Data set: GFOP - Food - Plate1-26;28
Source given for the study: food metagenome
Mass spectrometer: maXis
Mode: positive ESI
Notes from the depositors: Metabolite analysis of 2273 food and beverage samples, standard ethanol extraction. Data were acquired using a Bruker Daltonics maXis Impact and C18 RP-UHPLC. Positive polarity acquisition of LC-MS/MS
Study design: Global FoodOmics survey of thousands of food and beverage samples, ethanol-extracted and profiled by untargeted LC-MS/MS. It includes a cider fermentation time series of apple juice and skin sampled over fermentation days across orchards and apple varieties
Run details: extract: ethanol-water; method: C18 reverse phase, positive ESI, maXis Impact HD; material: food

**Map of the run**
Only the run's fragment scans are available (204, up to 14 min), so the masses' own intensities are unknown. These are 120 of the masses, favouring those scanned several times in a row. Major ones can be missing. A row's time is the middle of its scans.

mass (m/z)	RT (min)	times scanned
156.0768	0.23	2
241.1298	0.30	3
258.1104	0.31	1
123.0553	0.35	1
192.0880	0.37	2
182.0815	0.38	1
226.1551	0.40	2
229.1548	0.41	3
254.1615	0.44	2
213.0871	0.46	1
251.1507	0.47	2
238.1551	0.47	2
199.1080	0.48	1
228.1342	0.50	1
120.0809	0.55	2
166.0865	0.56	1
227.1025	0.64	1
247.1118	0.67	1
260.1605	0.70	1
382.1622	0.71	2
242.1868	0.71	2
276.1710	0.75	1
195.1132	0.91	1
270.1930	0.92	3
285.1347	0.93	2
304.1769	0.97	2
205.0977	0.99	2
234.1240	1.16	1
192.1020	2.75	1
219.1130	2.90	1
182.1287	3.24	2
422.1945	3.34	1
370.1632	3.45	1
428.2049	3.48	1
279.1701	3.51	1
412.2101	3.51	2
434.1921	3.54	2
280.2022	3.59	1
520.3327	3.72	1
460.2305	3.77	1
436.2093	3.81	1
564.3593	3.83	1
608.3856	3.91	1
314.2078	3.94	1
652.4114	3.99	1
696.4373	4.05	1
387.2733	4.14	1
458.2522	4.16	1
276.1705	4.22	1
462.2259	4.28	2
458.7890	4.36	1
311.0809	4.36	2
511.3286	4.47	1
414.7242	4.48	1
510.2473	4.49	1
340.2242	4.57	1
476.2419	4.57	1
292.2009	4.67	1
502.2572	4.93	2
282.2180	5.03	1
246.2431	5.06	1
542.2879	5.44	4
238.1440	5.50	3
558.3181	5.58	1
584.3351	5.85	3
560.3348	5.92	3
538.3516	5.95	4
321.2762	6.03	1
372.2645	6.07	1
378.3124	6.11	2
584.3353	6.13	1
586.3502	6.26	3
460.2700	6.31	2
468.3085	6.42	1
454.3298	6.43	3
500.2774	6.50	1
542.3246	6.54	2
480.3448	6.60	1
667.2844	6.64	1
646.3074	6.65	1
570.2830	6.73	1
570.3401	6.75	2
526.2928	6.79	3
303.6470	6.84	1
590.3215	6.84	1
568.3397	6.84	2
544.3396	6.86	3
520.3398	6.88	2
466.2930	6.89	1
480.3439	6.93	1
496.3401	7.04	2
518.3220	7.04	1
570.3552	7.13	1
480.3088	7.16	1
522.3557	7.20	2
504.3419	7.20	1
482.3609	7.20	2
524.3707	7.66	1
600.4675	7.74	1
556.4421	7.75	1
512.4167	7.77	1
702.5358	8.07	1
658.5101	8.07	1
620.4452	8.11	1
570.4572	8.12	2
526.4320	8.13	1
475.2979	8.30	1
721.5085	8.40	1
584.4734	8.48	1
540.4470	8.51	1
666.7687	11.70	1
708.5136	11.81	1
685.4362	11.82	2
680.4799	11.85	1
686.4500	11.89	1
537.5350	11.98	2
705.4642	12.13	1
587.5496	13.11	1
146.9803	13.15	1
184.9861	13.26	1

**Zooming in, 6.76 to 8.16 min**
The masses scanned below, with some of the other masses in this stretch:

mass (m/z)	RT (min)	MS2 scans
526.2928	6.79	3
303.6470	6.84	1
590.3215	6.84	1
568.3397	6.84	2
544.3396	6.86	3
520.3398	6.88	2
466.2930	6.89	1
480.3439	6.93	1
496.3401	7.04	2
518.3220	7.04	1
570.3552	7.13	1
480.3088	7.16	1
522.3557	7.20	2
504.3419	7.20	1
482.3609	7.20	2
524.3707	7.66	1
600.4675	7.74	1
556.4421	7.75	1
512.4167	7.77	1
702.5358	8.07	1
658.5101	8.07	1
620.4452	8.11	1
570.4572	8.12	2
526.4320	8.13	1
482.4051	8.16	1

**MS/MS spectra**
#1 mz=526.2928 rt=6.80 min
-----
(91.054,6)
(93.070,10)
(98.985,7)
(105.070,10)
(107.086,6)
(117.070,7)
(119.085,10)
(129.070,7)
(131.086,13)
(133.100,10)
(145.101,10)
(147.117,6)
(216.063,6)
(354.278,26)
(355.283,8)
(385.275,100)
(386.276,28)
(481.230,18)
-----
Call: Lipid: LPE 22:6 (C27H44NO7P, [M+H]+).
Peak assignments: 91.054 C7H7+; 93.070 C7H9+; 98.985 H4O4P+; 105.070 C8H9+; 107.086 C8H11+; 117.070 C9H9+; 119.085 C9H11+; 129.070 C10H9+; 131.086 C10H11+; 145.101 C11H13+; 147.117 C11H15+; 216.063 C5H15NO6P+; 385.275 C25H37O3+

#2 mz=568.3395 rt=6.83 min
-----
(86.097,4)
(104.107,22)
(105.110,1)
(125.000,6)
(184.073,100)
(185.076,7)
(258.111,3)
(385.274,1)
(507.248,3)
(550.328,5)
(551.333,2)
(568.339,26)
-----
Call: lysophosphatidylcholine; LPC 22:6; C30H50NO7P; [M+H]+.
Peak assignments: 104.107 C5H14NO+; 125.000 C2H6O4P+; 184.073 C5H15NO4P+; 550.328 C30H49NO6P+; 568.339 C30H51NO7P+ (precursor)

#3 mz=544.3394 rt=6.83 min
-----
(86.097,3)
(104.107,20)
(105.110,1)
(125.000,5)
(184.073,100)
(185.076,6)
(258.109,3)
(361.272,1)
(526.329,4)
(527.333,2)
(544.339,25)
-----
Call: Fragments are those of a lysophosphatidylcholine. Mass fits LPC 20:4, C28H50NO7P, as [M+H]+.
Peak assignments: 104.107 C5H14NO+; 125.000 C2H6O4P+; 184.073 C5H15NO4P+; 526.329 C28H49NO6P+; 544.339 C28H51NO7P+ (precursor)

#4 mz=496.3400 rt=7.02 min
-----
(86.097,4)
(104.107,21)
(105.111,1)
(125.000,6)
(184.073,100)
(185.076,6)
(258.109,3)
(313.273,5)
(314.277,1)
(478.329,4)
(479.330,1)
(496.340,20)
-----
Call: LPC 16:0, C24H50NO7P, [M+H]+; lysophosphatidylcholine by its class-specific fragments. Branching and the place of the chain on the backbone are not determined.
Peak assignments: 104.107 C5H14NO+; 125.000 C2H6O4P+; 184.073 C5H15NO4P+; 313.273 C19H37O3+; 478.329 C24H49NO6P+; 496.340 C24H51NO7P+ (precursor)

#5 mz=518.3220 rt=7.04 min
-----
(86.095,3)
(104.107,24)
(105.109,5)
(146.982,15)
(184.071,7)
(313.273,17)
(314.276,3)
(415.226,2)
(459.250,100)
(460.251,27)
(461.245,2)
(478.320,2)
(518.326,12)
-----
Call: Comes out with scan 4, and together they fit one molecule, C24H50NO7P, as [M+H]+ there and [M+Na]+ here. C24H50NO7P, [M+Na]+: LPC 16:0 or an isomer (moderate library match).
Peak assignments: 104.107 C5H14NO+; 146.982 C2H5NaO4P+; 313.273 C19H37O3+; 459.250 C21H41NaO7P+; 518.326 C24H50NNaO7P+ (precursor)

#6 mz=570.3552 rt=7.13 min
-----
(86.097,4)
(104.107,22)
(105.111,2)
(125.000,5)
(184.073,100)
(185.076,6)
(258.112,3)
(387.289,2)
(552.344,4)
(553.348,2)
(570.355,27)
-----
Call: [M+H]+ of LPC 22:5, C30H52NO7P (rule-based lipid annotation).
Peak assignments: 104.107 C5H14NO+; 125.000 C2H6O4P+; 184.073 C5H15NO4P+; 552.344 C30H51NO6P+; 570.355 C30H53NO7P+ (precursor)

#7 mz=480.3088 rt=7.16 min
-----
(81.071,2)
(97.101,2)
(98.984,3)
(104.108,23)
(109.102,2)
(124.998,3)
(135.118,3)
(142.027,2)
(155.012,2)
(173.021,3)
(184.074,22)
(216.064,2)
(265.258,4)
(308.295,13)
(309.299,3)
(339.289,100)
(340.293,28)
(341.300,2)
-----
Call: Ion formula C23H47NO7P+; adduct and structure open. Class: Glycerophospholipids.
Peak assignments: 104.108 C5H14NO+; 184.074 C5H15NO4P+; 308.295 C20H38NO+; 339.289 C21H39O3+

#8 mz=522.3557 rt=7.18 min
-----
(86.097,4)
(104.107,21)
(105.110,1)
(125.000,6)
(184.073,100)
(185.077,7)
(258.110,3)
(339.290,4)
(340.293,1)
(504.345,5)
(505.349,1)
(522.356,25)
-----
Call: Lipid: LPC 18:1 (C26H52NO7P, [M+H]+).
Peak assignments: 104.107 C5H14NO+; 125.000 C2H6O4P+; 184.073 C5H15NO4P+; 339.290 C21H39O3+; 504.345 C26H51NO6P+; 522.356 C26H53NO7P+ (precursor)

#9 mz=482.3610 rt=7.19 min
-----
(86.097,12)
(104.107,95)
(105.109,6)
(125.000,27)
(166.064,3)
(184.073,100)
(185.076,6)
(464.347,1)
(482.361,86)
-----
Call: [M+H]+ of LPC O-16:0, C24H52NO6P.
Peak assignments: 86.097 C5H12N+; 104.107 C5H14NO+; 125.000 C2H6O4P+; 184.073 C5H15NO4P+; 482.361 C24H53NO6P+ (precursor)

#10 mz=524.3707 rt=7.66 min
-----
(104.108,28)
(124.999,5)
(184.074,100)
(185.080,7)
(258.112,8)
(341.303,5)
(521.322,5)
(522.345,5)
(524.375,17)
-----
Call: Lipid: LPC 18:0 (C26H54NO7P, [M+H]+).
Peak assignments: 104.108 C5H14NO+; 124.999 C2H6O4P+; 184.074 C5H15NO4P+; 185.080 C9H13O4+; 524.375 C26H55NO7P+ (precursor)

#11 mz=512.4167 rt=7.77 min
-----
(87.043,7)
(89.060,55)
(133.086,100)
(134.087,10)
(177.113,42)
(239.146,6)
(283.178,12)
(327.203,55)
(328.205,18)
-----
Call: C26H58NO8+; most likely C26H54O8 as [M+NH4]+. No structure assigned. Class: Organooxygen compounds.
Structure candidates for C26H54O8 [M+NH4]+, most likely first: Dodecylheptaglycol, CCCCCCCCCCCCOCCOCCOCCOCCOCCOCCOCCO (38%); CCCCCCCCCCC(C)OCCOCCOCCOCCOCCOCCOCCO (in silico) (4%); CCCCCCCC(CCCC)OCCOCCOCCOCCOCCOCCOCCO (4%); none of these (54%)
Peak assignments: 89.060 C4H9O2+; 133.086 C6H13O3+; 177.113 C8H17O4+; 327.203 C14H31O8+

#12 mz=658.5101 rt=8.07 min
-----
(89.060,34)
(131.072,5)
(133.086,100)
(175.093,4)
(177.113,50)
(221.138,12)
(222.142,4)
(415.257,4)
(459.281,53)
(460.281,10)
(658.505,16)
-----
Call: C33H72NO11+; most likely C33H68O11 as [M+NH4]+. No structure assigned.
Structure candidates for C33H68O11 [M+NH4]+, most likely first: CCCCCCCCCCCC(C)OCCOCCOCCOCCOCCOCCOCCOCCOCCOCCO (13%); C13-Alcohol-10-ethoxylate, CCCCCCCCCCCCCOCCOCCOCCOCCOCCOCCOCCOCCOCCOCCO (11%); none of these (76%)
Peak assignments: 89.060 C4H9O2+; 133.086 C6H13O3+; 177.113 C8H17O4+; 221.138 C10H21O5+; 459.281 C20H43O11+; 658.505 C33H72NO11+ (precursor)

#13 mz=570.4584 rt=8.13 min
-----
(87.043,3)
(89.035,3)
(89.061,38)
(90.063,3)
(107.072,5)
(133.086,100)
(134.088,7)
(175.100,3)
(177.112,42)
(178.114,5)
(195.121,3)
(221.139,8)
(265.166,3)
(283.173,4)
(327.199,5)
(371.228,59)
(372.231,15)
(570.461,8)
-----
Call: C29H64NO9+; most likely C29H60O9 as [M+NH4]+. No structure assigned.
Structure candidates for C29H60O9 [M+NH4]+, most likely first: CCCCCCCCCCCC(C)OCCOCCOCCOCCOCCOCCOCCOCCO (26%); CCCCCCCCCCCCCOCCOCCOCCOCCOCCOCCOCCOCCO (14%); CCCCCCCCCCC(CC)OCCOCCOCCOCCOCCOCCOCCOCCO (in silico) (4%); CCCCCCC(CCCCCC)OCCOCCOCCOCCOCCOCCOCCOCCO (in silico) (3%); none of these (53%)
Peak assignments: 133.086 C6H13O3+; 177.112 C8H17O4+; 221.139 C10H21O5+; 371.228 C16H35O9+; 570.461 C29H64NO9+ (precursor)

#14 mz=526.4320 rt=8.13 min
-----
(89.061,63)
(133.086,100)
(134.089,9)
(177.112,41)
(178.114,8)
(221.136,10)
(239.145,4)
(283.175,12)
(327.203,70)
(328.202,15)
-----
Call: C27H60NO8+; most likely C27H56O8 as [M+NH4]+. No structure assigned.
Structure candidates for C27H56O8 [M+NH4]+, most likely first: CCCCCCCCCCCCCOCCOCCOCCOCCOCCOCCOCCO (19%); CCCCCCCCCCCC(C)OCCOCCOCCOCCOCCOCCOCCO (in silico) (10%); none of these (71%)
Peak assignments: 283.175 C12H27O7+; 327.203 C14H31O8+

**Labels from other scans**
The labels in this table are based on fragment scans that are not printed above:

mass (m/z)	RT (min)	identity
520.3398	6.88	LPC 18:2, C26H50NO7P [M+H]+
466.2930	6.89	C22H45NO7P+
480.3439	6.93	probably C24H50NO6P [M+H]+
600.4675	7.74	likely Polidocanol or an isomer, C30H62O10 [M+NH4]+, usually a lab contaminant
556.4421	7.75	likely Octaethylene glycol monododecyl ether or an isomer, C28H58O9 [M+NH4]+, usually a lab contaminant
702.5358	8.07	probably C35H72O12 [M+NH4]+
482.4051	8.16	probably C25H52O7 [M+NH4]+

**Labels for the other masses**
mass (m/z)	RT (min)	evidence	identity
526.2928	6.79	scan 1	LPE 22:6, C27H44NO7P [M+H]+
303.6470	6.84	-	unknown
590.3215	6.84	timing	probably [M+Na]+ of the molecule that gives 568.3397 (LPC 22:6)
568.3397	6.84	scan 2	LPC 22:6, C30H50NO7P [M+H]+
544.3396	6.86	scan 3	LPC 20:4, C28H50NO7P [M+H]+
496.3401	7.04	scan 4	LPC 16:0, C24H50NO7P [M+H]+
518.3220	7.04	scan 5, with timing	probably [M+Na]+ of the molecule that gives 496.3401 (LPC 16:0)
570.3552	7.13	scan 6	LPC 22:5, C30H52NO7P [M+H]+
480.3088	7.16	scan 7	C23H47NO7P+
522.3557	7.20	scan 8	LPC 18:1, C26H52NO7P [M+H]+
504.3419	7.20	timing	probably [M+Na]+ of the molecule that gives 482.3609 (LPC O-16:0)
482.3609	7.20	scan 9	LPC O-16:0, C24H52NO6P [M+H]+
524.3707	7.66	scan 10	LPC 18:0, C26H54NO7P [M+H]+
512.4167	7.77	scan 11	probably C26H54O8 [M+NH4]+
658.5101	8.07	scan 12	probably C33H68O11 [M+NH4]+
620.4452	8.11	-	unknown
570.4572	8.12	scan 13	probably C29H60O9 [M+NH4]+
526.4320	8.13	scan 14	probably C27H56O8 [M+NH4]+

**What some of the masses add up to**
- At 6.84 min, 2 masses probably come from one molecule, LPC 22:6 (C30H50NO7P): 568.3397 [M+H]+ and 590.3215 [M+Na]+.
- At 7.04 min, 2 masses probably come from one molecule, LPC 16:0 (C24H50NO7P): 496.3401 [M+H]+ and 518.3220 [M+Na]+.
- At 7.20 min, 2 masses probably come from one molecule, LPC O-16:0 (C24H52NO6P): 482.3609 [M+H]+ and 504.3419 [M+Na]+.